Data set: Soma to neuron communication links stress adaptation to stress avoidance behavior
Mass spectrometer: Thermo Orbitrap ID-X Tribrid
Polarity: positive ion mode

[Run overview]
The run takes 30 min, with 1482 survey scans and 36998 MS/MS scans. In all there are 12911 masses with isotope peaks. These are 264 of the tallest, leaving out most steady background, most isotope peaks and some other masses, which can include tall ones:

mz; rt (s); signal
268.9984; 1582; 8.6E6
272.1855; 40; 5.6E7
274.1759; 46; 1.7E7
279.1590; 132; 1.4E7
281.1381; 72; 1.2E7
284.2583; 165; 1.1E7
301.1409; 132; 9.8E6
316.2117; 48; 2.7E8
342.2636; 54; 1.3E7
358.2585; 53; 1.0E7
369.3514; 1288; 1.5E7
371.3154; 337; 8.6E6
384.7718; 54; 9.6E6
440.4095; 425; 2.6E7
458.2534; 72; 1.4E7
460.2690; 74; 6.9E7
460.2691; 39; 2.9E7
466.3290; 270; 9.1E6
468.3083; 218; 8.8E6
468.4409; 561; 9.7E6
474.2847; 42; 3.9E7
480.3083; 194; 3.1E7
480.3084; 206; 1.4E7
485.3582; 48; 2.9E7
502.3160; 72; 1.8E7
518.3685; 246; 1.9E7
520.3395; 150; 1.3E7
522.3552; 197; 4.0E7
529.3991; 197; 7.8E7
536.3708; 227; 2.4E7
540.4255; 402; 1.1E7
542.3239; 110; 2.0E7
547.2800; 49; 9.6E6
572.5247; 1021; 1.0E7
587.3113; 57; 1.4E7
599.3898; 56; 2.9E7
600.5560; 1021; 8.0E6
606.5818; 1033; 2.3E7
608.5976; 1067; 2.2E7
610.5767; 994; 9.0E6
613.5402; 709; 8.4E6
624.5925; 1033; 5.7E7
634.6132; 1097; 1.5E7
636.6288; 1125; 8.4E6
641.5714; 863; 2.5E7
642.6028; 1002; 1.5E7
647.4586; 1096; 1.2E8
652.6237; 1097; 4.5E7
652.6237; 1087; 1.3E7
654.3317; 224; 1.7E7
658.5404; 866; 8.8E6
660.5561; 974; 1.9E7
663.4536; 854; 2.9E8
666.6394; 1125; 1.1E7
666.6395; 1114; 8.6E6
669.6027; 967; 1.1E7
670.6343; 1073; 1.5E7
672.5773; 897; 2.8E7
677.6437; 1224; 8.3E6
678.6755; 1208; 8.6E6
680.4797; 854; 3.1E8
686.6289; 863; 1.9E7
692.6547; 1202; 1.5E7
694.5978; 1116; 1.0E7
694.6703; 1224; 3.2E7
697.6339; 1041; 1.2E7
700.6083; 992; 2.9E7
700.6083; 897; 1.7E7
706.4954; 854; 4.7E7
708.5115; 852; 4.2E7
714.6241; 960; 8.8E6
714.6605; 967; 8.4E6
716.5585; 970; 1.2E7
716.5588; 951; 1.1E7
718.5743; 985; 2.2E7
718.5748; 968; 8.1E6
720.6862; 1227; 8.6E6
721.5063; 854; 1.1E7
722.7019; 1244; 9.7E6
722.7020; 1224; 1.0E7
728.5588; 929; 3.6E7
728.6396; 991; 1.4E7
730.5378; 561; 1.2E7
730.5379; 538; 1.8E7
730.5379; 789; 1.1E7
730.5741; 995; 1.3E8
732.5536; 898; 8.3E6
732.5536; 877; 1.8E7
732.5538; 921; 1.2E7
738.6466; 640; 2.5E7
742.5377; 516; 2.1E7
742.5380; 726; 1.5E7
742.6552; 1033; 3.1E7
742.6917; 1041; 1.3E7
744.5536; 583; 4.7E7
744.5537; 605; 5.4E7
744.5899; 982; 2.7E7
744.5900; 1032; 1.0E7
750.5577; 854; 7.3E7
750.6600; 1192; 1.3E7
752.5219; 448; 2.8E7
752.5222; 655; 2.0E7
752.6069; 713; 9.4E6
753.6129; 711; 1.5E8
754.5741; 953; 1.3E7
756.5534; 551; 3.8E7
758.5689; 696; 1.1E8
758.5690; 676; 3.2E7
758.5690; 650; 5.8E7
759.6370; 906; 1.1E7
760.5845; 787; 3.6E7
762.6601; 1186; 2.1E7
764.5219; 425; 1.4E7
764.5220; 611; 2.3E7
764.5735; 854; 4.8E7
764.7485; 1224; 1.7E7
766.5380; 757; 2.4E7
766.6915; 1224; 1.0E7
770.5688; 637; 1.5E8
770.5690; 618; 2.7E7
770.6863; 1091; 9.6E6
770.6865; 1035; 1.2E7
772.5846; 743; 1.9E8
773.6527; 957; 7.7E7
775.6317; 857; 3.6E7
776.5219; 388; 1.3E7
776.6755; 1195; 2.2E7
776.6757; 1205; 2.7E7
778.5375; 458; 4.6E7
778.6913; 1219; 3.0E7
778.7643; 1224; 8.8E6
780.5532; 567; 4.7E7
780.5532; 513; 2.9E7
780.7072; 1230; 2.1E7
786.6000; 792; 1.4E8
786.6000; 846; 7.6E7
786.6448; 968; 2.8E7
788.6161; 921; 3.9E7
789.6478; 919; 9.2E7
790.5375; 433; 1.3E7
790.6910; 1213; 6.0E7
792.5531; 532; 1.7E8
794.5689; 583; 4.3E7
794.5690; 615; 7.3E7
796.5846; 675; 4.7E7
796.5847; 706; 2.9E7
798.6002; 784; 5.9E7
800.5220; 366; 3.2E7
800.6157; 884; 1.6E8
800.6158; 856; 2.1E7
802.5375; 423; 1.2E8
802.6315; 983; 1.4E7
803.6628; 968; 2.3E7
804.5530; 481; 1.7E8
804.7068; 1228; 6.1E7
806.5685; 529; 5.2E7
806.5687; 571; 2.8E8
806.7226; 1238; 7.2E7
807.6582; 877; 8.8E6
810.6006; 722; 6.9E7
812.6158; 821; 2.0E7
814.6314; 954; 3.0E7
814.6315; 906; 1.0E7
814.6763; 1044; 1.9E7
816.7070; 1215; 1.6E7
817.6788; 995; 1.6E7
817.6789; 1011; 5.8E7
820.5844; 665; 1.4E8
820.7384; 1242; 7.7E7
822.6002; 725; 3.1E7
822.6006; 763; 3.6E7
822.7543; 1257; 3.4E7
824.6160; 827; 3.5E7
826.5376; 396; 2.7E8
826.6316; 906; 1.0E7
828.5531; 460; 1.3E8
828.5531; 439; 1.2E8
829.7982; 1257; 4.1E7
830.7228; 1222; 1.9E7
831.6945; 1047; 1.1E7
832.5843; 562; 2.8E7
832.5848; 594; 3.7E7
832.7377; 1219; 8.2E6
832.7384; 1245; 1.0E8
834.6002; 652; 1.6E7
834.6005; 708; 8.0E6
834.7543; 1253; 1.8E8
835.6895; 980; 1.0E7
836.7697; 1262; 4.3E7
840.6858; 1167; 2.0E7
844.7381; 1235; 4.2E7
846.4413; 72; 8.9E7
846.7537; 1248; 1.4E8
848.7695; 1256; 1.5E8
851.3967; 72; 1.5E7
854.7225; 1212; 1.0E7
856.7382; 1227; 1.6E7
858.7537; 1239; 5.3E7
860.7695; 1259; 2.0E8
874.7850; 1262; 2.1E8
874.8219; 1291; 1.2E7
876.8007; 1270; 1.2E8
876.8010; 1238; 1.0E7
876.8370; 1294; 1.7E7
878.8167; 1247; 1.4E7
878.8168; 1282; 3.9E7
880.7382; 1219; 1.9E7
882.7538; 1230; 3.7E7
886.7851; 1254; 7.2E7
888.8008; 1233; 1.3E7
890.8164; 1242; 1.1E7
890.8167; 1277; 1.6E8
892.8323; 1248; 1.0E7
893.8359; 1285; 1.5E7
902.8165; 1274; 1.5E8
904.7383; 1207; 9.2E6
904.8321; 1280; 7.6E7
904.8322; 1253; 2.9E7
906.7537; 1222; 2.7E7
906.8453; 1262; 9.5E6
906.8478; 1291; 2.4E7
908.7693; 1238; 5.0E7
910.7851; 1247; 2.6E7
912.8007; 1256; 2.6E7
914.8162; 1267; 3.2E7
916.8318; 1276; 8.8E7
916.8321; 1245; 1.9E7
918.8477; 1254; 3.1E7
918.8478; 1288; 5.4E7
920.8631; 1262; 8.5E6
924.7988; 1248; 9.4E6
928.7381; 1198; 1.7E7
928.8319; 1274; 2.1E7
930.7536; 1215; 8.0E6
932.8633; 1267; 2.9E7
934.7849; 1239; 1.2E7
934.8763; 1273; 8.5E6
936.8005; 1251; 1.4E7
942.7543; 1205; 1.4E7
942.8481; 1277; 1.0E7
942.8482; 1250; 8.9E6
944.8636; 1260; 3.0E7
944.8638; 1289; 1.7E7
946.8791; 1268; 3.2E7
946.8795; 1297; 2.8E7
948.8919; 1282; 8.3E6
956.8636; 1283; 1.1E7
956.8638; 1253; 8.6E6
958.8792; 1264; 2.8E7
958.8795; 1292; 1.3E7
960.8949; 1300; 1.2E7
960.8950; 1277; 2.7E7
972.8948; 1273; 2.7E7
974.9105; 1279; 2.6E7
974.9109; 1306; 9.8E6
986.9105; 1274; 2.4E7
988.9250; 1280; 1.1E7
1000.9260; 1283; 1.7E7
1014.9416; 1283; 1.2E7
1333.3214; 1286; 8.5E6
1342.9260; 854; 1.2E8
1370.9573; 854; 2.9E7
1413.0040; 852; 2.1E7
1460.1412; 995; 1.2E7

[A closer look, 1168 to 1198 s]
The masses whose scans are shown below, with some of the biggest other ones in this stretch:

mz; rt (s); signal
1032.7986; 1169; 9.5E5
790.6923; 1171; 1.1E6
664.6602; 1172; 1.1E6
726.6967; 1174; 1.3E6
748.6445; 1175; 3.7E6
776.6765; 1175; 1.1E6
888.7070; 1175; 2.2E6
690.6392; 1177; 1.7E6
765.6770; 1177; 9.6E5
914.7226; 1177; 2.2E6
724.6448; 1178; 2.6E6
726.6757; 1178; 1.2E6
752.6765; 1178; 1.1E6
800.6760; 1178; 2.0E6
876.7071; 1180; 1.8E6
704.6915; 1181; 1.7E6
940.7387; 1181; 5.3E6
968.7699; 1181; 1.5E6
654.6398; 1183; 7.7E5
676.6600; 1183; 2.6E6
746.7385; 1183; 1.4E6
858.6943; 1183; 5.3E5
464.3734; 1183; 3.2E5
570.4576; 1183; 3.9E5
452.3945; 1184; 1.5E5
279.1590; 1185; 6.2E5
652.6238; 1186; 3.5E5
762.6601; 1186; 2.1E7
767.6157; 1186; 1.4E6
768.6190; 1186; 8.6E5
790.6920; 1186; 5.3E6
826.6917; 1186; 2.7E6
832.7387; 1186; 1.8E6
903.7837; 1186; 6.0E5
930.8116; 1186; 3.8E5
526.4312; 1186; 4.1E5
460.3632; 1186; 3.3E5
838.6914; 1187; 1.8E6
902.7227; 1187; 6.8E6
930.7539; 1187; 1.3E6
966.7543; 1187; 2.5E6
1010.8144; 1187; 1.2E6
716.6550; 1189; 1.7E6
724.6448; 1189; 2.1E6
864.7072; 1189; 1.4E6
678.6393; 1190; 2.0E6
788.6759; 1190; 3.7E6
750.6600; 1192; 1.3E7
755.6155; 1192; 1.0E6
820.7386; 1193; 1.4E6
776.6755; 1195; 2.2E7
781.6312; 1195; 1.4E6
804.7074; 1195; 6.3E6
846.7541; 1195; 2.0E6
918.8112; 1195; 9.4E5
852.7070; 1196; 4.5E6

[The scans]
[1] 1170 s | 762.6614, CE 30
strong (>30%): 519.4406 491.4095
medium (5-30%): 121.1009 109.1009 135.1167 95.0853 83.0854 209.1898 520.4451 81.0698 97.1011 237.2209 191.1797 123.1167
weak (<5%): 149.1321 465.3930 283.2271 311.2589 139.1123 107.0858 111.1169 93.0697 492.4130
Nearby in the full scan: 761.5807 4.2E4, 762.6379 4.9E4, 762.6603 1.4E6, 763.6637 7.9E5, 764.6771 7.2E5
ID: Lipid: TG 44:3 (C47H84O6, [M+NH4]+).
Annotated peaks:
m/z 519.4406 C33H59O4+
m/z 491.4095 C31H55O4+
m/z 465.3930 C29H53O4+
m/z 283.2271 C17H31O3+
m/z 237.2209 C16H29O+
m/z 209.1898 C14H25O+
m/z 191.1797 C14H23+
m/z 149.1321 C11H17+
m/z 135.1167 C10H15+
m/z 123.1167 C9H15+
m/z 121.1009 C9H13+
m/z 109.1009 C8H13+
m/z 97.1011 C7H13+
m/z 95.0853 C7H11+
m/z 83.0854 C6H11+
m/z 81.0698 C6H9+

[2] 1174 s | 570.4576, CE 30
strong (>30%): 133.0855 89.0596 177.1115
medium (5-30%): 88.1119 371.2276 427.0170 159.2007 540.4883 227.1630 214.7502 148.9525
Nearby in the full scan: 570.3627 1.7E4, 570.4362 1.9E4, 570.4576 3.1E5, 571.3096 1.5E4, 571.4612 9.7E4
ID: The ion is C29H64NO9+. Likely class: Organooxygen compounds.
Annotated peaks:
m/z 371.2276 C16H35O9+
m/z 227.1630 C13H23O3+
m/z 177.1115 C8H17O4+
m/z 133.0855 C6H13O3+
m/z 89.0596 C4H9O2+

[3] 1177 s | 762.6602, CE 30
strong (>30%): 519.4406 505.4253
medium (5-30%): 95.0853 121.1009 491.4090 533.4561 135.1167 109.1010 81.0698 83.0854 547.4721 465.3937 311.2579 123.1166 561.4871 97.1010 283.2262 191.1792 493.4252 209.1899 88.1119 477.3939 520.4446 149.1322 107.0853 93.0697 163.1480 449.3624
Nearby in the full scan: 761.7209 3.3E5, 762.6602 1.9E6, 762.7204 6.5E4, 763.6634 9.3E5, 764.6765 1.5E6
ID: The ion is C47H88NO6+. Likely class: Glycerolipids.
Annotated peaks:
m/z 561.4871 C36H65O4+
m/z 547.4721 C35H63O4+
m/z 533.4561 C34H61O4+
m/z 519.4406 C33H59O4+
m/z 505.4253 C32H57O4+
m/z 493.4252 C31H57O4+
m/z 491.4090 C31H55O4+
m/z 477.3939 C30H53O4+
m/z 465.3937 C29H53O4+
m/z 449.3624 C28H49O4+
m/z 311.2579 C19H35O3+
m/z 283.2262 C17H31O3+
m/z 209.1899 C14H25O+
m/z 191.1792 C14H23+
m/z 163.1480 C12H19+
m/z 149.1322 C11H17+
m/z 135.1167 C10H15+
m/z 123.1166 C9H15+
m/z 121.1009 C9H13+
m/z 109.1010 C8H13+
m/z 107.0853 C8H11+
m/z 97.1010 C7H13+
m/z 95.0853 C7H11+
m/z 93.0697 C7H9+
m/z 83.0854 C6H11+
m/z 81.0698 C6H9+

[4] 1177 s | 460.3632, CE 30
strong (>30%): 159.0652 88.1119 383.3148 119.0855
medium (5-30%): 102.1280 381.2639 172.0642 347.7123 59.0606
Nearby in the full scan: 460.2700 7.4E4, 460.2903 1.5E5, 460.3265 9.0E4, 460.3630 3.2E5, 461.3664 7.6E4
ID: The ion is C25H50NO6+.
Annotated peaks:
m/z 383.3148 C23H43O4+ (loss of C2H7NO2)
m/z 159.0652 C7H11O4+
m/z 119.0855 C9H11+

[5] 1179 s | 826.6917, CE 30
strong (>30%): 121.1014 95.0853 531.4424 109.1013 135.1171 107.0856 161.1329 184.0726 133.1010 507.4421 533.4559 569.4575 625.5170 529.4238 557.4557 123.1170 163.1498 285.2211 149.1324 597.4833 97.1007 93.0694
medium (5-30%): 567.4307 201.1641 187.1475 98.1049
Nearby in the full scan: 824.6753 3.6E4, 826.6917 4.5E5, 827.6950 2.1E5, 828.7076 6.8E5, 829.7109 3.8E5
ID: Precursor ion composition C52H92NO6+; no structure assigned.
Annotated peaks:
m/z 625.5170 C41H69O4+
m/z 557.4557 C36H61O4+
m/z 533.4559 C34H61O4+
m/z 529.4238 C34H57O4+
m/z 507.4421 C35H57NO+•
m/z 285.2211 C20H29O+
m/z 201.1641 C15H21+
m/z 187.1475 C14H19+
m/z 161.1329 C12H17+
m/z 149.1324 C11H17+
m/z 135.1171 C10H15+
m/z 133.1010 C10H13+
m/z 123.1170 C9H15+
m/z 121.1014 C9H13+
m/z 109.1013 C8H13+
m/z 107.0856 C8H11+
m/z 97.1007 C7H13+
m/z 95.0853 C7H11+
m/z 93.0694 C7H9+

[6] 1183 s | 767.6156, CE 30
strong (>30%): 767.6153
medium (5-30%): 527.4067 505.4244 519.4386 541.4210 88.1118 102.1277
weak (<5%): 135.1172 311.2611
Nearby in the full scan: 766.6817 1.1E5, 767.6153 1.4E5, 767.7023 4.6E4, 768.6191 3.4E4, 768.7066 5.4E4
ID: This mass peaks at the same time as that of scan 1, and the two masses fit one molecule, C47H84O6, as [M+NH4]+ there and [M+Na]+ here. That would make the ion C47H84NaO6+.
Annotated peaks:
m/z 767.6153 precursor
m/z 541.4210 C33H58NaO4+
m/z 527.4067 C32H56NaO4+
m/z 505.4244 C32H57O4+
m/z 135.1172 C10H15+

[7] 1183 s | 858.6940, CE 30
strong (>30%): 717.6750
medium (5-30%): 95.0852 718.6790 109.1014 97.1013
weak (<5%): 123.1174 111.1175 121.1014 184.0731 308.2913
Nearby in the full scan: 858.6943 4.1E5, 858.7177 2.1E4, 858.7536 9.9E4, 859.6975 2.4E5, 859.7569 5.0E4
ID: Level 3: PE 44:1 | C49H96NO8P | [M+H]+. Only the total of carbons and double bonds is known.
Annotated peaks:
m/z 717.6750 C47H89O4+
m/z 123.1174 C9H15+
m/z 109.1014 C8H13+
m/z 97.1013 C7H13+
m/z 95.0852 C7H11+

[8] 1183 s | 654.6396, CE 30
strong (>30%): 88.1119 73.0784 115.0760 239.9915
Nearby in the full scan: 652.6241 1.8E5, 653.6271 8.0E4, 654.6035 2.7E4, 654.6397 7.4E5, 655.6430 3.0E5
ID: The ion is C41H84NO4+.
Annotated peaks:
m/z 115.0760 C6H11O2+

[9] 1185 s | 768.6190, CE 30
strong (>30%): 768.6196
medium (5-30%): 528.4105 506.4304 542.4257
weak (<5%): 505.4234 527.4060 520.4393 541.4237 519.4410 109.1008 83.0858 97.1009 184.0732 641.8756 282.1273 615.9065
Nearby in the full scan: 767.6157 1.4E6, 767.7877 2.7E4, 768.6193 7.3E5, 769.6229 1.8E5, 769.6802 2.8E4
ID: The ion is C47H84NaO6+. Likely class: Glycerolipids. The selected precursor is its M+1 isotope peak.

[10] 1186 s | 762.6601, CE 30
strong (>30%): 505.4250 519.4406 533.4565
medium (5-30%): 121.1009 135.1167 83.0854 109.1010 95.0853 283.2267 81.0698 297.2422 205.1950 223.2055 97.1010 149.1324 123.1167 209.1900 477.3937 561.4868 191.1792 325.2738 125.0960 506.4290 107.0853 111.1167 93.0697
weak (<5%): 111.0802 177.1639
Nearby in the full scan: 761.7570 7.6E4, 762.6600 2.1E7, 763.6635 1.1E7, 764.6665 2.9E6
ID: Level 3: TG 44:3 | C47H84O6 | [M+NH4]+. Only the total of carbons and double bonds is known.
Annotated peaks:
m/z 561.4868 C36H65O4+
m/z 533.4565 C34H61O4+
m/z 519.4406 C33H59O4+
m/z 505.4250 C32H57O4+
m/z 477.3937 C30H53O4+
m/z 325.2738 C20H37O3+
m/z 297.2422 C18H33O3+
m/z 283.2267 C17H31O3+
m/z 223.2055 C15H27O+
m/z 209.1900 C14H25O+
m/z 205.1950 C15H25+
m/z 191.1792 C14H23+
m/z 177.1639 C13H21+
m/z 149.1324 C11H17+
m/z 135.1167 C10H15+
m/z 125.0960 C8H13O+
m/z 123.1167 C9H15+
m/z 121.1009 C9H13+
m/z 111.1167 C8H15+
m/z 111.0802 C7H11O+
m/z 109.1010 C8H13+
m/z 107.0853 C8H11+
m/z 97.1010 C7H13+
m/z 95.0853 C7H11+
m/z 93.0697 C7H9+
m/z 83.0854 C6H11+
m/z 81.0698 C6H9+

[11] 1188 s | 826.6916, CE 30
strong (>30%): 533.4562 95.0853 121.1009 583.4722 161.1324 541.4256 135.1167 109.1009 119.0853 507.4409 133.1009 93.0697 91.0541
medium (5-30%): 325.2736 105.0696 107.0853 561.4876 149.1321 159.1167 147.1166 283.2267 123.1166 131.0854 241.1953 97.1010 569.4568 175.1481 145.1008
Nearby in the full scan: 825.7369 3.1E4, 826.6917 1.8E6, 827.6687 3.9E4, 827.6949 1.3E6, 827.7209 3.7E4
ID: Lipid: TG 49:6 (C52H88O6, [M+NH4]+). Sum composition; the individual chains are not resolved.
Annotated peaks:
m/z 583.4722 C38H63O4+
m/z 569.4568 C37H61O4+
m/z 561.4876 C36H65O4+
m/z 541.4256 C35H57O4+
m/z 533.4562 C34H61O4+
m/z 507.4409 C32H59O4+
m/z 325.2736 C20H37O3+
m/z 283.2267 C17H31O3+
m/z 241.1953 C18H25+
m/z 175.1481 C13H19+
m/z 161.1324 C12H17+
m/z 159.1167 C12H15+
m/z 149.1321 C11H17+
m/z 147.1166 C11H15+
m/z 145.1008 C11H13+
m/z 135.1167 C10H15+
m/z 133.1009 C10H13+
m/z 131.0854 C10H11+
m/z 123.1166 C9H15+
m/z 121.1009 C9H13+
m/z 119.0853 C9H11+
m/z 109.1009 C8H13+
m/z 107.0853 C8H11+
m/z 105.0696 C8H9+
m/z 97.1010 C7H13+
m/z 95.0853 C7H11+
m/z 93.0697 C7H9+
m/z 91.0541 C7H7+

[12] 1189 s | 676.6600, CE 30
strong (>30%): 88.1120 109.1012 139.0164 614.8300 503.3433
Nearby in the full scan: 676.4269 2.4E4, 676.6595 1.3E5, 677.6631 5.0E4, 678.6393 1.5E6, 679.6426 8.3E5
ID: Tentative composition C44H86NO3+.

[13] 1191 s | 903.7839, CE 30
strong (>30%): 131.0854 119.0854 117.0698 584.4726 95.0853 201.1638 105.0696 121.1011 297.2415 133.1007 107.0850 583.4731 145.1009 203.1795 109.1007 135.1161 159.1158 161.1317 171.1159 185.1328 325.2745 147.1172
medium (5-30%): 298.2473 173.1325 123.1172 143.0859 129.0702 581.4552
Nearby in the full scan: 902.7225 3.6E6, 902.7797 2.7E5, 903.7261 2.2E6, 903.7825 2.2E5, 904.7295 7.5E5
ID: Tentative composition C56H104NO7+. The spectrum may be mixed.

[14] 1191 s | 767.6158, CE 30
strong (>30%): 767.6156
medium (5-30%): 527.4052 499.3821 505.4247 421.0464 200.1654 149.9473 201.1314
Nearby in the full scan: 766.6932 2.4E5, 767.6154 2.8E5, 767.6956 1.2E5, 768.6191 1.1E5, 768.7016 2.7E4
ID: This mass peaks at the same time as that of scan 1, and together they fit one molecule, C47H84O6, as [M+NH4]+ there and [M+Na]+ here. The ion is then C47H84NaO6+.

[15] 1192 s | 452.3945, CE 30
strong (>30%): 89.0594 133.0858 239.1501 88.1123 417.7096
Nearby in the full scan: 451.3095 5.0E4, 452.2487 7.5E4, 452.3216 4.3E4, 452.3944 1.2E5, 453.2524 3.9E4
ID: Tentative composition C24H54NO6+. The spectrum may be mixed.

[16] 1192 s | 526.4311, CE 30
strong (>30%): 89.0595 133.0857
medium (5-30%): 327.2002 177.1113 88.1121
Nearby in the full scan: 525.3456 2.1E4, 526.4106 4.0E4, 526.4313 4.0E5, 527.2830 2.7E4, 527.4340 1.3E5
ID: Likely formula C27H56O8 ([M+NH4]+, ion C27H60NO8+).
Annotated peaks:
m/z 327.2002 C14H31O8+
Ranked candidates for C27H56O8 [M+NH4]+:
CCCCCCCCCCCCCOCCOCCOCCOCCOCCOCCOCCO: 26%
CCCCCCCCCCCC(C)OCCOCCOCCOCCOCCOCCOCCO (in silico): 6%
not listed: 68%

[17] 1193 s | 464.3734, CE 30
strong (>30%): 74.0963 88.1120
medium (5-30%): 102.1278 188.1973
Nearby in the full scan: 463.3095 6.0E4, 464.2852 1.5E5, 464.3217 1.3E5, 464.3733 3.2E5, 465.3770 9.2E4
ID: The ion is C28H50NO4+.
Annotated peaks:
m/z 102.1278 C6H16N+
m/z 88.1120 C5H14N+
m/z 74.0963 C4H12N+

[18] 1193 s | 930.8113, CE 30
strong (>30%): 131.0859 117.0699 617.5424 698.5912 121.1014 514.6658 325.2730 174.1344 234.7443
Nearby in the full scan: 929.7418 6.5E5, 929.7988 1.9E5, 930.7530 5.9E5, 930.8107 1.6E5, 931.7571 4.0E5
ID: Tentative composition C58H108NO7+. Likely class: Glycerolipids. This scan alone may not settle the call. The spectrum may be mixed.
Annotated peaks:
m/z 698.5912 C41H80NO7+
m/z 325.2730 C20H37O3+
m/z 131.0859 C10H11+
m/z 121.1014 C9H13+
m/z 117.0699 C9H9+

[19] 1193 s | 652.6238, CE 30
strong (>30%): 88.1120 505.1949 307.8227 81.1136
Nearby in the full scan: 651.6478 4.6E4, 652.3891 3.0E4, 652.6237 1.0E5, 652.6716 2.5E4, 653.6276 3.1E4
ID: Tentative composition C41H82NO4+. Some main peaks are unassigned, so the spectrum may be mixed.

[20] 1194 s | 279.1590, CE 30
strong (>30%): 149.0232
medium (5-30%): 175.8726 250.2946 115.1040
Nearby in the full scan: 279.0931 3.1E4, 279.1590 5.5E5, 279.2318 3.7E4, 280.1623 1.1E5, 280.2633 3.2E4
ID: The ion is C16H23O4+. Likely class: Benzene and substituted derivatives.
Annotated peaks:
m/z 149.0232 C8H5O3+
Ranked candidates for C16H22O4 [M+H]+:
Dibutyl phthalate, CCCCOC(=O)c1ccccc1C(=O)OCCCC: 26%
Octyl hydrogen phthalate, CCCCCCCCOC(=O)c1ccccc1C(=O)O: 6%
Diisobutyl phthalate, CC(C)COC(=O)c1ccccc1C(=O)OCC(C)C: 5%
not listed: 63%

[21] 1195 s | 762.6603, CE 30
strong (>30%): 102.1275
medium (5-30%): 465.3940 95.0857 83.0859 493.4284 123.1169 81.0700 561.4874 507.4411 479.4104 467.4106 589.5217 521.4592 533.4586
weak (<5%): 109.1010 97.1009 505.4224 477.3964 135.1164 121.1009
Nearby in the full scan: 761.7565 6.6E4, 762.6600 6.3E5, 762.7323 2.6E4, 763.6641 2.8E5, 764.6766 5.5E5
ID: The ion is C47H88NO6+. Likely class: Glycerolipids.
Annotated peaks:
m/z 561.4874 C36H65O4+
m/z 507.4411 C32H59O4+
m/z 465.3940 C29H53O4+
m/z 123.1169 C9H15+
m/z 109.1010 C8H13+
m/z 97.1009 C7H13+
m/z 95.0857 C7H11+
m/z 83.0859 C6H11+
m/z 81.0700 C6H9+

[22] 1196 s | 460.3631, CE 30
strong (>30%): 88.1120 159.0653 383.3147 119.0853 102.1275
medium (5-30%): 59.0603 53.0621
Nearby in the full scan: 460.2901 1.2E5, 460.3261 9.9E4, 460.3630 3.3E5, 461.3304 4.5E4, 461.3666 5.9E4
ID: The ion is C25H50NO6+.
Annotated peaks:
m/z 383.3147 C23H43O4+ (loss of C2H7NO2)
m/z 159.0653 C7H11O4+
m/z 119.0853 C9H11+

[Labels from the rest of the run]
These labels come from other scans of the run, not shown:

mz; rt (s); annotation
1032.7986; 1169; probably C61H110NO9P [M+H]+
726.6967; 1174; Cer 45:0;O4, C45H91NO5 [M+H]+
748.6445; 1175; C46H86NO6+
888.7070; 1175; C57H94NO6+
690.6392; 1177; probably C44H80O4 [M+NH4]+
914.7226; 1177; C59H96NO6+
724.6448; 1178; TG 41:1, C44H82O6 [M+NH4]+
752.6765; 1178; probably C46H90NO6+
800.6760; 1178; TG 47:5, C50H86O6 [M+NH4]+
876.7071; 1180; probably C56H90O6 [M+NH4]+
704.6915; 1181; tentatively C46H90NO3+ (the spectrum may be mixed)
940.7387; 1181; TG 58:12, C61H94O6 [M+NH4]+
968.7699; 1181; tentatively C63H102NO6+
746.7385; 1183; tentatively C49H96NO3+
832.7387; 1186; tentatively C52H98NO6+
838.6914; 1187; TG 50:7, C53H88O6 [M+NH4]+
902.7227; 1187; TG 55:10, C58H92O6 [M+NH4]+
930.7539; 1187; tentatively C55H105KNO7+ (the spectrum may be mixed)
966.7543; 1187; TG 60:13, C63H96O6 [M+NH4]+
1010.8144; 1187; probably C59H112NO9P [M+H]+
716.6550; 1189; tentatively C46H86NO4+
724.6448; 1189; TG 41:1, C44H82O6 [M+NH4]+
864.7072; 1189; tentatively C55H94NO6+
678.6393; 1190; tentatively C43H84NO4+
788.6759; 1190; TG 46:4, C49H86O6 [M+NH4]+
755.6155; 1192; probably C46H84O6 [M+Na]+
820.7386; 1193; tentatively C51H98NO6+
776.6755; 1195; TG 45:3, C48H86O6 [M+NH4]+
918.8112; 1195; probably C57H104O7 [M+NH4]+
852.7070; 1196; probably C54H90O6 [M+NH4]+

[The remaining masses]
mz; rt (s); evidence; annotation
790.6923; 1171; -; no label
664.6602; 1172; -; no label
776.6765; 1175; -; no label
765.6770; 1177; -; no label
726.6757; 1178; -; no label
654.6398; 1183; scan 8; C41H84NO4+
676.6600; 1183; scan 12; tentatively C44H86NO3+
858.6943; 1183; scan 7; PE 44:1, C49H96NO8P [M+H]+
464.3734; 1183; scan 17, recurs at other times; C28H50NO4+ (perhaps background, or a peak's tail)
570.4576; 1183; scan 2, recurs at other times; C29H64NO9+ (perhaps background, or a peak's tail)
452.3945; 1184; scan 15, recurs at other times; tentatively C24H54NO6+ (the spectrum may be mixed) (perhaps background, or a peak's tail)
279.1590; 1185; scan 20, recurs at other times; C16H23O4+ (perhaps background, or a peak's tail)
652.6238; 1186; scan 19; tentatively C41H82NO4+ (the spectrum may be mixed)
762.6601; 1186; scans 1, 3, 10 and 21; TG 44:3, C47H84O6 [M+NH4]+
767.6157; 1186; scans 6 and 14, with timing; probably [M+Na]+ of the molecule that gives 762.6601 (TG 44:3)
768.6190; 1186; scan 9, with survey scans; probably an isotope peak of 767.6157
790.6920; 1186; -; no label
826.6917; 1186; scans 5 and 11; TG 49:6, C52H88O6 [M+NH4]+
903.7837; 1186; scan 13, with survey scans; probably an isotope peak of 902.7802
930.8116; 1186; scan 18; tentatively C58H108NO7+ (the spectrum may be mixed)
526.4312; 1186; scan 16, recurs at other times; probably C27H56O8 [M+NH4]+ (perhaps background, or a peak's tail)
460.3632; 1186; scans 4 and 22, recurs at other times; C25H50NO6+ (perhaps background, or a peak's tail)
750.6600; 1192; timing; probably [M+NH4]+ of the molecule that gives 755.6155 (C46H84O6)
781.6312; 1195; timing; probably [M+Na]+ of the molecule that gives 776.6755 (TG 45:3)
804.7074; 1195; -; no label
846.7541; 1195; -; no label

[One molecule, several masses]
- At 1186 s, 2 masses probably come from one molecule, TG 44:3 (C47H84O6): 762.6601 [M+NH4]+ and 767.6157 [M+Na]+.
- At 1192 s, 2 masses probably come from one molecule, C46H84O6: 755.6155 [M+Na]+ and 750.6600 [M+NH4]+.
- At 1195 s, 2 masses probably come from one molecule, TG 45:3 (C48H86O6): 776.6755 [M+NH4]+ and 781.6312 [M+Na]+.